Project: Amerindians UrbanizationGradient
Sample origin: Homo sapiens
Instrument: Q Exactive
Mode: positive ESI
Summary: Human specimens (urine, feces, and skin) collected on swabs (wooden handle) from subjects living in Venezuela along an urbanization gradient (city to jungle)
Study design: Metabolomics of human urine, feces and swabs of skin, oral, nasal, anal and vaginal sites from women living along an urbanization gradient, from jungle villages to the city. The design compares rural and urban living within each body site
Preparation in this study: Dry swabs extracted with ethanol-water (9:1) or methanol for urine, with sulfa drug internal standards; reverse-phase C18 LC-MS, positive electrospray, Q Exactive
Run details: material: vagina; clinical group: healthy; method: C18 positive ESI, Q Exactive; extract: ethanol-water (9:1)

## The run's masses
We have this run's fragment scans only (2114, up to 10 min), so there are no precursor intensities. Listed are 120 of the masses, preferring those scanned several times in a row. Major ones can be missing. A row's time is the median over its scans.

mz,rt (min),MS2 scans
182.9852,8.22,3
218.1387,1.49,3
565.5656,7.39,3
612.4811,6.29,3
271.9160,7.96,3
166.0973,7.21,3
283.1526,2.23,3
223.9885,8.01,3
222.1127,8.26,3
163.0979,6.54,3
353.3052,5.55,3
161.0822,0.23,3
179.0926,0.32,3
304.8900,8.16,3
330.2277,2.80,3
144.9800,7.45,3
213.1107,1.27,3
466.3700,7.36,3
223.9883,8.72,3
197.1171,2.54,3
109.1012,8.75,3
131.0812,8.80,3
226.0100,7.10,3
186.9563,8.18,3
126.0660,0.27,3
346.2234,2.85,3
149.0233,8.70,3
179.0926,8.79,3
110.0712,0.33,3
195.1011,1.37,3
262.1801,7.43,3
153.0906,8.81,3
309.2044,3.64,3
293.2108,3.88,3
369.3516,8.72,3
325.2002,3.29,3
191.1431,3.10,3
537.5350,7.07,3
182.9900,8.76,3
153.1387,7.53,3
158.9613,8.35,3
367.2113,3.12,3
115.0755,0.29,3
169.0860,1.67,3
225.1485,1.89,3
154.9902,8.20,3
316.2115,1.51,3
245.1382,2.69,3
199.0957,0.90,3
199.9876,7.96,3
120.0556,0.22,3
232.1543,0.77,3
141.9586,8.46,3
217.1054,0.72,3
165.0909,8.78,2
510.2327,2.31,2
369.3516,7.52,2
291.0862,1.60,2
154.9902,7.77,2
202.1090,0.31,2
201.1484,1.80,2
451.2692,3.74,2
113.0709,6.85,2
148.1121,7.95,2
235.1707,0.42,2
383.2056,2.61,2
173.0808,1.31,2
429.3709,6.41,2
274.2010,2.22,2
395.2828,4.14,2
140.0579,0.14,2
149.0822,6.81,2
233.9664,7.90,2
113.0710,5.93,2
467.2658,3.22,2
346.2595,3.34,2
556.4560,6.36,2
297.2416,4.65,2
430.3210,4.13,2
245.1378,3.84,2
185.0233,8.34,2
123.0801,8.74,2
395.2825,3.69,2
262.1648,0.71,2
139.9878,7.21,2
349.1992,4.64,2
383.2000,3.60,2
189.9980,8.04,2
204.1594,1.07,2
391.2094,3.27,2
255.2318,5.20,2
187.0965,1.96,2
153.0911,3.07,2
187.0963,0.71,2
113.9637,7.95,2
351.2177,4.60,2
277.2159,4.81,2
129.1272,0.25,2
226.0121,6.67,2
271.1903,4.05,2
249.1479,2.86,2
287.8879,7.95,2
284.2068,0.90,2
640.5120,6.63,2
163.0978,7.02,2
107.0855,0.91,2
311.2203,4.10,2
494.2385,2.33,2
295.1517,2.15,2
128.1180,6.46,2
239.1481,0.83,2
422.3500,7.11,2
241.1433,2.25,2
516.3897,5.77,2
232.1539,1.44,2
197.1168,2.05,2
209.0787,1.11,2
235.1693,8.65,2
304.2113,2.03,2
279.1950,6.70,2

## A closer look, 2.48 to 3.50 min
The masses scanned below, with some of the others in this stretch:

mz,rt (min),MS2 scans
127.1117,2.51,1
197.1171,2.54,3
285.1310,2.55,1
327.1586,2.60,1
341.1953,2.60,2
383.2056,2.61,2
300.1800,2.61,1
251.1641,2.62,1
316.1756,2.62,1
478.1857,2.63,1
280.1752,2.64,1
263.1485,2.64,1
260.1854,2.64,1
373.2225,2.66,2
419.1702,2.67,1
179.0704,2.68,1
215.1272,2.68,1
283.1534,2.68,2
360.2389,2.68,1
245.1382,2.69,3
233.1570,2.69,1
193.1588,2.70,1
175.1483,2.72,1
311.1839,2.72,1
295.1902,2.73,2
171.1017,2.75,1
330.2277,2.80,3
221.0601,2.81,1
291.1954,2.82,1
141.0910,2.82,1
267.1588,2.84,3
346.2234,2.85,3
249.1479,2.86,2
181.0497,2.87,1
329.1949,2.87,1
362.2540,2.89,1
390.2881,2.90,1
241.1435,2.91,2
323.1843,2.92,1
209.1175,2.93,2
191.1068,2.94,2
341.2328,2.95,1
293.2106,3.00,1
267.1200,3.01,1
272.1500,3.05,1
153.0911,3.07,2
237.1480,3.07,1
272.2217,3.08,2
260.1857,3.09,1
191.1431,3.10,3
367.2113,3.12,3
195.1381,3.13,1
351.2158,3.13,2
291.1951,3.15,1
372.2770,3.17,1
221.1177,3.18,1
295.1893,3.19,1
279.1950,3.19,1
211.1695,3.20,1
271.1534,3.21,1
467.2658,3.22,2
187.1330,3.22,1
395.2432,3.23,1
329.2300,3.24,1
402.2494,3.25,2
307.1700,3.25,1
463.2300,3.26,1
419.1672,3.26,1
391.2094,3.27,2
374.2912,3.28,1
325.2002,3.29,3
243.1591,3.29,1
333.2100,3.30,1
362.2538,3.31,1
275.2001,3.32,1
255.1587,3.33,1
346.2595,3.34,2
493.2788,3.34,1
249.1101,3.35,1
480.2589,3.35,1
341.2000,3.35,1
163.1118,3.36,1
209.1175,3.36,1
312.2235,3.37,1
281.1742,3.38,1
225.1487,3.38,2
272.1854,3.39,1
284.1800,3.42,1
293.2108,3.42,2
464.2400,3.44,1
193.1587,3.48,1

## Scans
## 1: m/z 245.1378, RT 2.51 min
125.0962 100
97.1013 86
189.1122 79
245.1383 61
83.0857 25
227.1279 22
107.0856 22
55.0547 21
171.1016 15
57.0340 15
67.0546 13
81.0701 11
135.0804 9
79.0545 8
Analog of Diethyl 2-methyl-3-oxosuccinate (CCOC(=O)C(=O)C(C)C(=O)OCC); mass difference +42.0470, +C3H6. Ion C12H21O5+, neutral C12H20O5. The link is tentative.
Peak assignments: 55.0547: C4H7+; 57.0340: C3H5O+; 67.0546: C5H7+; 79.0545: C6H7+; 81.0701: C6H9+; 83.0857: C6H11+; 97.1013: C7H13+; 107.0856: C8H11+; 171.1016: C9H15O3+; 189.1122: C9H17O4+; 245.1383: C12H21O5+ (precursor)

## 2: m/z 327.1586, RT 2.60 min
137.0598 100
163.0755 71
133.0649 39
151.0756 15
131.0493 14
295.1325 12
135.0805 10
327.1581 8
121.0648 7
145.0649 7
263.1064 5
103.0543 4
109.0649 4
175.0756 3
The ion is C20H23O4+.
Peak assignments: 103.0543: C8H7+; 109.0649: C7H9O+; 121.0648: C8H9O+; 131.0493: C9H7O+; 133.0649: C9H9O+; 137.0598: C8H9O2+; 145.0649: C10H9O+; 151.0756: C9H11O2+; 163.0755: C10H11O2+; 263.1064: C18H15O2+; 295.1325: C19H19O3+; 327.1581: C20H23O4+ (precursor)

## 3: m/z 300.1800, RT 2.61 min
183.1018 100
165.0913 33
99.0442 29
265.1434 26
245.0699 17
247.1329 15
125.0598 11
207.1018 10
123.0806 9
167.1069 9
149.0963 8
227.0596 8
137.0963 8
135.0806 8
C15H26NO5+; most likely C15H22O5 as [M+NH4]+. No structure assigned.
Peak assignments: 99.0442: C5H7O2+; 125.0598: C7H9O2+; 137.0963: C9H13O+; 149.0963: C10H13O+; 165.0913: C10H13O2+; 167.1069: C10H15O2+; 183.1018: C10H15O3+; 207.1018: C12H15O3+; 247.1329: C15H19O3+; 265.1434: C15H21O4+

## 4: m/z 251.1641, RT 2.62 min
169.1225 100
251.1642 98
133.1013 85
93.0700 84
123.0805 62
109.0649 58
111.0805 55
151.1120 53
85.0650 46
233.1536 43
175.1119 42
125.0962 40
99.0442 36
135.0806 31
The ion is C15H23O3+.
Peak assignments: 85.0650: C5H9O+; 93.0700: C7H9+; 99.0442: C5H7O2+; 109.0649: C7H9O+; 111.0805: C7H11O+; 151.1120: C10H15O+; 169.1225: C10H17O2+; 175.1119: C12H15O+; 233.1536: C15H21O2+; 251.1642: C15H23O3+ (precursor)

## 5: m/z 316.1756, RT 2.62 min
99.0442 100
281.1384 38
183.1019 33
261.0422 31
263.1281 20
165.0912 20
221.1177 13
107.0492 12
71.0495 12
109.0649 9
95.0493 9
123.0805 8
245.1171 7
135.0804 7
C15H26NO6+; most likely C15H22O6 as [M+NH4]+. No structure assigned.
Peak assignments: 71.0495: C4H7O+; 95.0493: C6H7O+; 99.0442: C5H7O2+; 107.0492: C7H7O+; 109.0649: C7H9O+; 165.0912: C10H13O2+; 183.1019: C10H15O3+; 221.1177: C13H17O3+; 245.1171: C15H17O3+; 263.1281: C15H19O4+; 281.1384: C15H21O5+

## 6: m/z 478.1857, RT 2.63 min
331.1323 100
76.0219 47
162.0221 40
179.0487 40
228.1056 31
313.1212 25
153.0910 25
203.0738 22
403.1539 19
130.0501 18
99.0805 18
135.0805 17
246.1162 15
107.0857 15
C19H32N3O9S+; most likely C19H31N3O9S as [M+H]+. No structure assigned. Class: Carboxylic acids and derivatives.
Peak assignments: 76.0219: C2H6NS+; 99.0805: C6H11O+; 107.0857: C8H11+; 130.0501: C5H8NO3+; 153.0910: C9H13O2+; 162.0221: C5H8NO3S+; 203.0738: C9H15O3S+; 228.1056: C11H18NO2S+; 246.1162: C11H20NO3S+; 313.1212: C14H21N2O4S+; 331.1323: C14H23N2O5S+; 403.1539: C17H27N2O7S+
Chance of each structure for C19H31N3O9S [M+H]+: 5% CCCCCC(=O)C(CC(=O)O)SCC(NC(=O)CCC(N)C(=O)O)C(=O)NCC(=O)O (in silico); 4% NC(CCC(=O)NC(CSC1CC(=O)OC1CCCCCO)C(=O)NCC(=O)O)C(=O)O (in silico); 3% CCCCCC(=O)CC(SCC(NC(=O)CCC(N)C(=O)O)C(=O)NCC(=O)O)C(=O)O (in silico); 88% none of these

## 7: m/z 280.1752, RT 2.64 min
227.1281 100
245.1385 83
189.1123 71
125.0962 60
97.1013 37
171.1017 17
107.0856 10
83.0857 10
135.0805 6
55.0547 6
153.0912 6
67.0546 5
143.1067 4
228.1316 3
C12H26NO6+; most likely C12H22O6 as [M+NH4]+. No structure assigned.
Peak assignments: 55.0547: C4H7+; 67.0546: C5H7+; 83.0857: C6H11+; 97.1013: C7H13+; 107.0856: C8H11+; 143.1067: C8H15O2+; 153.0912: C9H13O2+; 171.1017: C9H15O3+; 189.1123: C9H17O4+; 227.1281: C12H19O4+; 245.1385: C12H21O5+

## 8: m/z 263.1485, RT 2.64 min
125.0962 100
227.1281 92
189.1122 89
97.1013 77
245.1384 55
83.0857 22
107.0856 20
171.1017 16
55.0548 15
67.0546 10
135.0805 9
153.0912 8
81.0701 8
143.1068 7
Appears at about the same time as scan 7, and together they fit one molecule, C12H22O6, as [M+NH4]+ there and [M+H]+ here. Likely the lipid MG 9:1;O2 (C12H22O6, [M+H]+).
Peak assignments: 55.0548: C4H7+; 67.0546: C5H7+; 81.0701: C6H9+; 83.0857: C6H11+; 97.1013: C7H13+; 107.0856: C8H11+; 143.1068: C8H15O2+; 153.0912: C9H13O2+; 171.1017: C9H15O3+; 189.1122: C9H17O4+; 227.1281: C12H19O4+; 245.1384: C12H21O5+

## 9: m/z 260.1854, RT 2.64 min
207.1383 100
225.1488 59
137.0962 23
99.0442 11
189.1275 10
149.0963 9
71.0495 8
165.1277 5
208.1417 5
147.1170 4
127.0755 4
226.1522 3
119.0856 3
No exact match. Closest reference: a known compound, CC(C)(O)C1CC=C(CCO)C(O)C1 ([M+NH4]+ 218.1751), shifted by +42.0106 (+C2H2O). Formula C13H22O4, [M+NH4]+. The link is tentative.
Peak assignments: 119.0856: C9H11+; 137.0962: C9H13O+; 147.1170: C11H15+; 149.0963: C10H13O+; 165.1277: C11H17O+; 189.1275: C13H17O+; 207.1383: C13H19O2+; 225.1488: C13H21O3+

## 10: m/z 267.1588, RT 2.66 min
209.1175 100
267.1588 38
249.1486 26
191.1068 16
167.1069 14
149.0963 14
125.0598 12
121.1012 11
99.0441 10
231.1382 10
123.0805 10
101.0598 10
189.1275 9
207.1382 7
The ion is C15H23O4+.
Peak assignments: 99.0441: C5H7O2+; 101.0598: C5H9O2+; 125.0598: C7H9O2+; 149.0963: C10H13O+; 167.1069: C10H15O2+; 189.1275: C13H17O+; 191.1068: C12H15O2+; 207.1382: C13H19O2+; 209.1175: C12H17O3+; 231.1382: C15H19O2+; 249.1486: C15H21O3+; 267.1588: C15H23O4+ (precursor)

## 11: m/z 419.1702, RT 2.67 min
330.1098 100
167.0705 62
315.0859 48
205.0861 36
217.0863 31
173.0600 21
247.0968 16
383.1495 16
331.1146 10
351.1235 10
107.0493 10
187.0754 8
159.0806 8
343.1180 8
Tentative: syringaresinol (C22H26O8, [M+H]+), C12COC(c3cc(OC)c(O)c(OC)c3)C1COC2c1cc(OC)c(O)c(OC)c1, or a close isomer.
Peak assignments: 107.0493: C7H7O+; 167.0705: C9H11O3+; 173.0600: C11H9O2+; 187.0754: C12H11O2+; 205.0861: C12H13O3+; 217.0863: C13H13O3+; 247.0968: C14H15O4+; 315.0859: C17H15O6+; 330.1098: C18H18O6+•; 343.1180: C19H19O6+; 351.1235: C21H19O5+

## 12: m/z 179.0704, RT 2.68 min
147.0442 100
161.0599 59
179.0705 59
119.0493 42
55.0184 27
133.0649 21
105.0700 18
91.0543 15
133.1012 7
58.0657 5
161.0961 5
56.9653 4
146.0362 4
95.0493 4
Coniferyl aldehyde, C10H10O3, [M+H]+, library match (level 2). SMILES O=CC=Cc1ccc(O)c(OC)c1. Belongs to Benzenoids > Phenols.
Peak assignments: 55.0184: C3H3O+; 91.0543: C7H7+ benzyl/tropylium; 95.0493: C6H7O+; 105.0700: C8H9+; 119.0493: C8H7O+; 133.0649: C9H9O+; 147.0442: C9H7O2+ coumaroyl acylium; 161.0599: C10H9O2+; 179.0705: C10H11O3+ (precursor)

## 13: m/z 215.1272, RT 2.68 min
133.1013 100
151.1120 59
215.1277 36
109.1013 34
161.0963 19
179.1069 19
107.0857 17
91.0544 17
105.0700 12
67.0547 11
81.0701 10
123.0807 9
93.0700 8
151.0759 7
The ion is C11H19O4+.
Peak assignments: 67.0547: C5H7+; 81.0701: C6H9+; 91.0544: C7H7+; 93.0700: C7H9+; 105.0700: C8H9+; 107.0857: C8H11+; 109.1013: C8H13+; 151.0759: C9H11O2+; 151.1120: C10H15O+; 161.0963: C11H13O+; 179.1069: C11H15O2+; 215.1277: C11H19O4+ (precursor)

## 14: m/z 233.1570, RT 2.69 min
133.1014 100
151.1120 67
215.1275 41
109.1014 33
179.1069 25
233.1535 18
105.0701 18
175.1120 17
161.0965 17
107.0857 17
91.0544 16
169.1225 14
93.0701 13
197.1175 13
Unknown.

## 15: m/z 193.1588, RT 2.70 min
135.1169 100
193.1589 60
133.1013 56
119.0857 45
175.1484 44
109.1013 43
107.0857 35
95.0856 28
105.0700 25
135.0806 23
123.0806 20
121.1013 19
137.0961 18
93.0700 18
The ion is C13H21O+.
Peak assignments: 93.0700: C7H9+; 95.0856: C7H11+; 105.0700: C8H9+; 107.0857: C8H11+; 109.1013: C8H13+; 119.0857: C9H11+; 135.1169: C10H15+; 137.0961: C9H13O+; 175.1484: C13H19+; 193.1589: C13H21O+ (precursor)

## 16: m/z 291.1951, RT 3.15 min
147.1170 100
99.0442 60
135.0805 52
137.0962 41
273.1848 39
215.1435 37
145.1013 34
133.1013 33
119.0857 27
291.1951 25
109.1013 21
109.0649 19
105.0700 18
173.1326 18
The ion is C18H27O3+.
Peak assignments: 99.0442: C5H7O2+; 105.0700: C8H9+; 109.0649: C7H9O+; 109.1013: C8H13+; 119.0857: C9H11+; 137.0962: C9H13O+; 145.1013: C11H13+; 147.1170: C11H15+; 173.1326: C13H17+; 215.1435: C15H19O+; 273.1848: C18H25O2+; 291.1951: C18H27O3+ (precursor)

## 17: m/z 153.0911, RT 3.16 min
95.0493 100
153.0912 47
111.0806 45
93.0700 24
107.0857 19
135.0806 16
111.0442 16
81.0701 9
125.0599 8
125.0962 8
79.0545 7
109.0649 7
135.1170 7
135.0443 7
The ion is C9H13O2+.
Peak assignments: 79.0545: C6H7+; 81.0701: C6H9+; 93.0700: C7H9+; 95.0493: C6H7O+; 107.0857: C8H11+; 109.0649: C7H9O+; 111.0442: C6H7O2+; 111.0806: C7H11O+; 125.0599: C7H9O2+; 153.0912: C9H13O2+ (precursor)

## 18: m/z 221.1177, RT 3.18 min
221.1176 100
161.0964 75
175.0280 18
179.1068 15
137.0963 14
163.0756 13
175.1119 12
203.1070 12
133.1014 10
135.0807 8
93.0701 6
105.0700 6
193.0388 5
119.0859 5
The ion is C13H17O3+.
Peak assignments: 93.0701: C7H9+; 105.0700: C8H9+; 119.0859: C9H11+; 137.0963: C9H13O+; 161.0964: C11H13O+; 163.0756: C10H11O2+; 175.1119: C12H15O+; 179.1068: C11H15O2+; 203.1070: C13H15O2+; 221.1176: C13H17O3+ (precursor)

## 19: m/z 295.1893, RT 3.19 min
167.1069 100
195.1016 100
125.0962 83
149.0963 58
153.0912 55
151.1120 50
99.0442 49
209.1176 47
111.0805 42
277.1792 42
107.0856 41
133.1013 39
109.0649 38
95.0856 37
The ion is C17H27O4+.
Peak assignments: 95.0856: C7H11+; 99.0442: C5H7O2+; 107.0856: C8H11+; 109.0649: C7H9O+; 111.0805: C7H11O+; 149.0963: C10H13O+; 151.1120: C10H15O+; 153.0912: C9H13O2+; 167.1069: C10H15O2+; 195.1016: C11H15O3+; 209.1176: C12H17O3+; 277.1792: C17H25O3+

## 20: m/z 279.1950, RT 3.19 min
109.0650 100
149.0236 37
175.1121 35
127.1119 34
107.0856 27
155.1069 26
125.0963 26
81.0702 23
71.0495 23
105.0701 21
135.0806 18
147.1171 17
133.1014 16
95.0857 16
The ion is C17H27O3+.
Peak assignments: 71.0495: C4H7O+; 81.0702: C6H9+; 95.0857: C7H11+; 105.0701: C8H9+; 107.0856: C8H11+; 109.0650: C7H9O+; 127.1119: C8H15O+; 147.1171: C11H15+; 155.1069: C9H15O2+; 175.1121: C12H15O+

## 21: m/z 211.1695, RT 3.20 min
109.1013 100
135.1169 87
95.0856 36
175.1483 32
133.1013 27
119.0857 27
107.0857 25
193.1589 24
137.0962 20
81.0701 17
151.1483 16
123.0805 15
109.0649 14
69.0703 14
The ion is C13H23O2+.
Peak assignments: 69.0703: C5H9+; 81.0701: C6H9+; 95.0856: C7H11+; 107.0857: C8H11+; 109.0649: C7H9O+; 109.1013: C8H13+; 135.1169: C10H15+; 137.0962: C9H13O+; 151.1483: C11H19+; 175.1483: C13H19+; 193.1589: C13H21O+

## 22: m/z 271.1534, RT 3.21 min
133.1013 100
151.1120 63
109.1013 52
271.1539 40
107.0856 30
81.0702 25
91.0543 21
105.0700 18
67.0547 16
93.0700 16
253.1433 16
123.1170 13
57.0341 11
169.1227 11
The ion is C14H23O5+.
Peak assignments: 57.0341: C3H5O+; 67.0547: C5H7+; 81.0702: C6H9+; 91.0543: C7H7+; 93.0700: C7H9+; 105.0700: C8H9+; 107.0856: C8H11+; 109.1013: C8H13+; 123.1170: C9H15+; 151.1120: C10H15O+; 169.1227: C10H17O2+; 253.1433: C14H21O4+; 271.1539: C14H23O5+ (precursor)

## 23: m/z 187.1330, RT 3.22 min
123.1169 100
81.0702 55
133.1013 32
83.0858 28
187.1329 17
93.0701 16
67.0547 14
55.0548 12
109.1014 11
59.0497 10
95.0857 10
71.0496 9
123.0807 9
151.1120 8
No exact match. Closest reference: 3-hydroxy-8-undecenoic acid, CCC=CCCCCC(O)CC(=O)O ([M+H]+ 201.1485), shifted by -14.0157 (-CH2). So [M+H]+ of C10H18O3. The link is tentative.
Peak assignments: 55.0548: C4H7+; 59.0497: C3H7O+; 67.0547: C5H7+; 71.0496: C4H7O+; 81.0702: C6H9+; 83.0858: C6H11+; 93.0701: C7H9+; 95.0857: C7H11+; 109.1014: C8H13+; 123.1169: C9H15+; 151.1120: C10H15O+; 187.1329: C10H19O3+ (precursor)

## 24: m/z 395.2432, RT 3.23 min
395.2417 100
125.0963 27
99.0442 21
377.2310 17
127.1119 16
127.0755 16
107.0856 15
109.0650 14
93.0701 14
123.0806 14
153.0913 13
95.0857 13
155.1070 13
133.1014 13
Best ion formula, uncertain: C22H35O6+.
Peak assignments: 93.0701: C7H9+; 95.0857: C7H11+; 99.0442: C5H7O2+; 107.0856: C8H11+; 109.0650: C7H9O+; 127.0755: C7H11O2+; 127.1119: C8H15O+; 153.0913: C9H13O2+; 155.1070: C9H15O2+; 377.2310: C22H33O5+; 395.2417: C22H35O6+ (precursor)

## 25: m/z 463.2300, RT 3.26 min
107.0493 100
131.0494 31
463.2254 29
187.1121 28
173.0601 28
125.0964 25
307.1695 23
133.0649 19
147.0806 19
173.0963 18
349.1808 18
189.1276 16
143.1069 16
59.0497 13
Formula C25H34O8, ion [M+H]+. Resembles 2-[1,7-bis(4-hydroxyphenyl)heptan-3-yloxy]-6-(hydroxymethyl)oxane-3,4,5-triol (OCC1OC(OC(CCCCc2ccc(O)cc2)CCc2ccc(O)cc2)C(O)C(O)C1O) but not peak for peak; possibly an isomer. Compound class: Phenylpropanoids and polyketides > Diarylheptanoids.
Peak assignments: 107.0493: C7H7O+; 131.0494: C9H7O+; 133.0649: C9H9O+; 147.0806: C10H11O+; 173.0601: C11H9O2+; 173.0963: C12H13O+; 187.1121: C13H15O+; 189.1276: C13H17O+; 349.1808: C23H25O3+

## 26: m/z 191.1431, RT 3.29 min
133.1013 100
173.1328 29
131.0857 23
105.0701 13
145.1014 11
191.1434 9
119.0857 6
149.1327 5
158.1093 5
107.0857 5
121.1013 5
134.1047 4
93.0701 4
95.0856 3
The ion is C13H19O+.
Peak assignments: 105.0701: C8H9+; 107.0857: C8H11+; 119.0857: C9H11+; 131.0857: C10H11+; 145.1014: C11H13+; 149.1327: C11H17+; 173.1328: C13H17+; 191.1434: C13H19O+ (precursor)

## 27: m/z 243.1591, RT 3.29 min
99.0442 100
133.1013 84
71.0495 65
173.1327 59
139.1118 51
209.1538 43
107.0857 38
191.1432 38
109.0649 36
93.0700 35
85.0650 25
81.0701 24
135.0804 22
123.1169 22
C13H23O4+; most likely C13H22O4 as [M+H]+. No structure assigned.
Peak assignments: 71.0495: C4H7O+; 81.0701: C6H9+; 85.0650: C5H9O+; 93.0700: C7H9+; 99.0442: C5H7O2+; 107.0857: C8H11+; 109.0649: C7H9O+; 123.1169: C9H15+; 139.1118: C9H15O+

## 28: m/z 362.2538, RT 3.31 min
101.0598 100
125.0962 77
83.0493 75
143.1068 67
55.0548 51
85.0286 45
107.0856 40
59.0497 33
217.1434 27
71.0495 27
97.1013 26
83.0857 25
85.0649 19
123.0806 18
C18H36NO6+; most likely C18H32O6 as [M+NH4]+. No structure assigned.
Peak assignments: 55.0548: C4H7+; 59.0497: C3H7O+; 71.0495: C4H7O+; 83.0493: C5H7O+; 83.0857: C6H11+; 85.0286: C4H5O2+; 85.0649: C5H9O+; 97.1013: C7H13+; 101.0598: C5H9O2+; 107.0856: C8H11+; 143.1068: C8H15O2+; 217.1434: C11H21O4+

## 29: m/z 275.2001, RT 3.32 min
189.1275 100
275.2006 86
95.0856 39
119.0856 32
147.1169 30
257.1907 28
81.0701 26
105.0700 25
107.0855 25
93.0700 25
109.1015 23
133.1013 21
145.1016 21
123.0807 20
The ion is C18H27O2+.
Peak assignments: 81.0701: C6H9+; 93.0700: C7H9+; 95.0856: C7H11+; 105.0700: C8H9+; 107.0855: C8H11+; 109.1015: C8H13+; 119.0856: C9H11+; 145.1016: C11H13+; 147.1169: C11H15+; 189.1275: C13H17O+; 257.1907: C18H25O+; 275.2006: C18H27O2+ (precursor)

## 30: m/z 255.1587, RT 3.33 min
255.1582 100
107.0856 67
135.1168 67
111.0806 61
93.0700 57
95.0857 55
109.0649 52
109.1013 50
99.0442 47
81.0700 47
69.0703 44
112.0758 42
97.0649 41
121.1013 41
The ion is C14H23O4+.
Peak assignments: 69.0703: C5H9+; 81.0700: C6H9+; 93.0700: C7H9+; 95.0857: C7H11+; 97.0649: C6H9O+; 99.0442: C5H7O2+; 107.0856: C8H11+; 109.0649: C7H9O+; 109.1013: C8H13+; 111.0806: C7H11O+; 135.1168: C10H15+; 255.1582: C14H23O4+ (precursor)

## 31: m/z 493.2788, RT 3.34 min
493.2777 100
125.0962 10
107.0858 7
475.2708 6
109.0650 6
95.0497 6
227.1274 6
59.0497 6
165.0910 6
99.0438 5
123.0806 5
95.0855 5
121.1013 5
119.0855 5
Best ion formula, uncertain: C27H41O8+. Another ion of the same compound would help confirm this.
Peak assignments: 59.0497: C3H7O+; 95.0497: C6H7O+; 95.0855: C7H11+; 99.0438: C5H7O2+; 107.0858: C8H11+; 109.0650: C7H9O+; 119.0855: C9H11+; 165.0910: C10H13O2+; 227.1274: C12H19O4+; 475.2708: C27H39O7+; 493.2777: C27H41O8+ (precursor)

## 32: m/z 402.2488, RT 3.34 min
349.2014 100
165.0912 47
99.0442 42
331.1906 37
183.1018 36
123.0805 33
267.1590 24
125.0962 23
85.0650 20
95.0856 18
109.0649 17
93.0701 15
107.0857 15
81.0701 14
C20H36NO7+; most likely C20H32O7 as [M+NH4]+. No structure assigned.
Peak assignments: 81.0701: C6H9+; 85.0650: C5H9O+; 93.0701: C7H9+; 95.0856: C7H11+; 99.0442: C5H7O2+; 107.0857: C8H11+; 109.0649: C7H9O+; 165.0912: C10H13O2+; 183.1018: C10H15O3+; 267.1590: C15H23O4+; 331.1906: C20H27O4+; 349.2014: C20H29O5+

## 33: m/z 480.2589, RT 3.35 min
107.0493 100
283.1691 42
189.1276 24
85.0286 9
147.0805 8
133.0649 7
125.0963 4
C25H34O8, seen as [M+NH4]+. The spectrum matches 2-[1,7-bis(4-hydroxyphenyl)heptan-3-yloxy]-6-(hydroxymethyl)oxane-3,4,5-triol, OCC1OC(OC(CCCCc2ccc(O)cc2)CCc2ccc(O)cc2)C(O)C(O)C1O (MSI level 2). Isomers are not excluded.
Peak assignments: 85.0286: C4H5O2+; 107.0493: C7H7O+; 133.0649: C9H9O+; 147.0805: C10H11O+; 189.1276: C13H17O+; 283.1691: C19H23O2+

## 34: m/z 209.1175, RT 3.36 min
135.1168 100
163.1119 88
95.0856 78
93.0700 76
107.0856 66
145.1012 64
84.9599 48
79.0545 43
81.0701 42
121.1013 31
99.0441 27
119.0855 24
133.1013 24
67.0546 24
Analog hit: Dihydroactinidiolide | CC1(C)CCCC2(C)OC(=O)C=C12 | [M+H]+ | delta +27.9949 | +CO. Ion C12H17O3+, neutral C12H16O3. Treat the relationship as a lead only.
Peak assignments: 67.0546: C5H7+; 79.0545: C6H7+; 81.0701: C6H9+; 93.0700: C7H9+; 95.0856: C7H11+; 107.0856: C8H11+; 119.0855: C9H11+; 135.1168: C10H15+; 145.1012: C11H13+; 163.1119: C11H15O+

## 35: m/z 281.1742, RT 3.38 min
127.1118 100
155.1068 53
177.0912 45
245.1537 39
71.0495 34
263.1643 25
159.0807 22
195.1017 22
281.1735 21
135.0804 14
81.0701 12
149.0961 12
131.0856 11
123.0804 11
The ion is C16H25O4+.
Peak assignments: 71.0495: C4H7O+; 81.0701: C6H9+; 127.1118: C8H15O+; 131.0856: C10H11+; 149.0961: C10H13O+; 155.1068: C9H15O2+; 177.0912: C11H13O2+; 195.1017: C11H15O3+; 245.1537: C16H21O2+; 263.1643: C16H23O3+; 281.1735: C16H25O4+ (precursor)

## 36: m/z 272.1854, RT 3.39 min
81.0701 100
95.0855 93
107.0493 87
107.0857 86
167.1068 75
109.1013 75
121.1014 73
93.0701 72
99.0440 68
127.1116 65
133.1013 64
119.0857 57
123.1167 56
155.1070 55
The ion is C14H26NO4+.
Peak assignments: 81.0701: C6H9+; 93.0701: C7H9+; 95.0855: C7H11+; 99.0440: C5H7O2+; 107.0493: C7H7O+; 107.0857: C8H11+; 109.1013: C8H13+; 119.0857: C9H11+; 123.1167: C9H15+; 127.1116: C8H15O+; 155.1070: C9H15O2+; 167.1068: C10H15O2+

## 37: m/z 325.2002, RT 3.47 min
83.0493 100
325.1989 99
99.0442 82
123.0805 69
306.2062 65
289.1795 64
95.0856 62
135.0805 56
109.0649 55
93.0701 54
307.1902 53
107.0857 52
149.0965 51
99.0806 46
C18H29O5+; most likely C18H28O5 as [M+H]+. No structure assigned.
Peak assignments: 83.0493: C5H7O+; 93.0701: C7H9+; 95.0856: C7H11+; 99.0442: C5H7O2+; 99.0806: C6H11O+; 107.0857: C8H11+; 109.0649: C7H9O+; 149.0965: C10H13O+; 289.1795: C18H25O3+; 307.1902: C18H27O4+; 325.1989: C18H29O5+ (precursor)

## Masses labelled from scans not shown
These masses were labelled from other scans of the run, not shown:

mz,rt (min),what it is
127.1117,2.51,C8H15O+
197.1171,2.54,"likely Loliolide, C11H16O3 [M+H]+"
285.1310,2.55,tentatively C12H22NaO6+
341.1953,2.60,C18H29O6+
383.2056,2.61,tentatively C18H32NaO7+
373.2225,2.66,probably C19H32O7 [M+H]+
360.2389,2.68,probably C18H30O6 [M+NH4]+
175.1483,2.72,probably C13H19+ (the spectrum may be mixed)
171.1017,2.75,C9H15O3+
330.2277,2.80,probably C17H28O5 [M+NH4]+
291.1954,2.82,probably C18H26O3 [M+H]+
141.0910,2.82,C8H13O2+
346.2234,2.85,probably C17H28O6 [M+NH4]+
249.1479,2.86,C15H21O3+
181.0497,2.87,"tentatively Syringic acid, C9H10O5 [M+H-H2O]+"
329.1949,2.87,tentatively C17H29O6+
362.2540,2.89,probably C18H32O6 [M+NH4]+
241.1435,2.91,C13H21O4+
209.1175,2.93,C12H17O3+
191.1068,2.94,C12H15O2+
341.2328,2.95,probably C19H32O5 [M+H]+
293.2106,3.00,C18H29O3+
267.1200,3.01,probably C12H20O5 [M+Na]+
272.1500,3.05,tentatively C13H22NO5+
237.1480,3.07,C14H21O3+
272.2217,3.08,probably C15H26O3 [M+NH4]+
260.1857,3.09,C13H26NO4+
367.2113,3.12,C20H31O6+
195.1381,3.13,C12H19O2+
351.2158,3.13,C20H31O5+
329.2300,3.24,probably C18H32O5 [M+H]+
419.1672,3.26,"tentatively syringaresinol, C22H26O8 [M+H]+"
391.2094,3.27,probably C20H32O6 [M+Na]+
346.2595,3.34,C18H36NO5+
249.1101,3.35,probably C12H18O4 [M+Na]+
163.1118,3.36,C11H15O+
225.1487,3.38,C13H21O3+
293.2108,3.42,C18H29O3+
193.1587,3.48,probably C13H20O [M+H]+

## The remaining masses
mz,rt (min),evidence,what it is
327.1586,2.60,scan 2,C20H23O4+
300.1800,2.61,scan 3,probably C15H22O5 [M+NH4]+
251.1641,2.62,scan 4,C15H23O3+
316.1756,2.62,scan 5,probably C15H22O6 [M+NH4]+
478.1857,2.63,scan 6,probably C19H31N3O9S [M+H]+
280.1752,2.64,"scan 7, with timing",probably [M+NH4]+ of the molecule that gives 263.1485 (likely MG 9:1;O2)
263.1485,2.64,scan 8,"likely MG 9:1;O2, C12H22O6 [M+H]+"
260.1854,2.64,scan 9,probably C13H22O4 [M+NH4]+
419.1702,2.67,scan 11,"tentatively syringaresinol or an isomer, C22H26O8 [M+H]+"
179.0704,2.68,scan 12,"putatively Coniferyl aldehyde, C10H10O3 [M+H]+"
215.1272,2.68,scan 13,C11H19O4+
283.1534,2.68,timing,probably [M+H]+ of the molecule that gives 300.1800 (C15H22O5)
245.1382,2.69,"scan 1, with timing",probably [M+H-H2O]+ of the molecule that gives 263.1485 (likely MG 9:1;O2)
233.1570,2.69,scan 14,unassigned
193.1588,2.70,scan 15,C13H21O+
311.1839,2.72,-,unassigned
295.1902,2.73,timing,probably [M+H-H2O]+ of the molecule that gives 330.2277 (C17H28O5)
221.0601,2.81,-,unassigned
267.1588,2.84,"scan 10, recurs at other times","C15H23O4+ (perhaps background, or a peak's tail)"
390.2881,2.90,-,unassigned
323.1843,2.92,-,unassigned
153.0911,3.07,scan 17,C9H13O2+
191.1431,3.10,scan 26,C13H19O+
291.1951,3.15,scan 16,C18H27O3+
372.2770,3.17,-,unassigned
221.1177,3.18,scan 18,C13H17O3+
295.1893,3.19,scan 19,C17H27O4+
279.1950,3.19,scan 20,C17H27O3+
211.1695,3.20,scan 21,C13H23O2+
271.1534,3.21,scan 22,C14H23O5+
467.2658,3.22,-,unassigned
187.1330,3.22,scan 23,probably C10H18O3 [M+H]+
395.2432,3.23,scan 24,tentatively C22H35O6+
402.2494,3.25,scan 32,probably C20H32O7 [M+NH4]+
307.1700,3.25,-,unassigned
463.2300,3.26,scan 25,"tentatively 2-[1,7-bis(4-hydroxyphenyl)heptan-3-yloxy]-6-(hydroxymethyl)oxane-3,4,5-triol or an isomer, C25H34O8 [M+H]+"
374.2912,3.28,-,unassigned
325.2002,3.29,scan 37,probably C18H28O5 [M+H]+
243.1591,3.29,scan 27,probably C13H22O4 [M+H]+
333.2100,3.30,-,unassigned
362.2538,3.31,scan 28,probably C18H32O6 [M+NH4]+
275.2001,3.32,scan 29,C18H27O2+
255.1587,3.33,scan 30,C14H23O4+
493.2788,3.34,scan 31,tentatively C27H41O8+
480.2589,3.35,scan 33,"putatively 2-[1,7-bis(4-hydroxyphenyl)heptan-3-yloxy]-6-(hydroxymethyl)oxane-3,4,5-triol or an isomer, C25H34O8 [M+NH4]+"
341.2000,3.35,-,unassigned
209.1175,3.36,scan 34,probably C12H16O3 [M+H]+
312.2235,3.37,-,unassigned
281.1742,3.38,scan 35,C16H25O4+
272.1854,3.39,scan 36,C14H26NO4+
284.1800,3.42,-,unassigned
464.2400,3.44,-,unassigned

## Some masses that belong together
- At 2.61 min, 2 masses probably come from one molecule, C15H22O5: 300.1800 [M+NH4]+ and 283.1534 [M+H]+.
- At 2.64 min, 3 masses probably come from one molecule, likely MG 9:1;O2 (C12H22O6): 263.1485 [M+H]+, 280.1752 [M+NH4]+ and 245.1382 [M+H-H2O]+.
- At 2.80 min, 2 masses probably come from one molecule, C17H28O5: 330.2277 [M+NH4]+ and 295.1902 [M+H-H2O]+.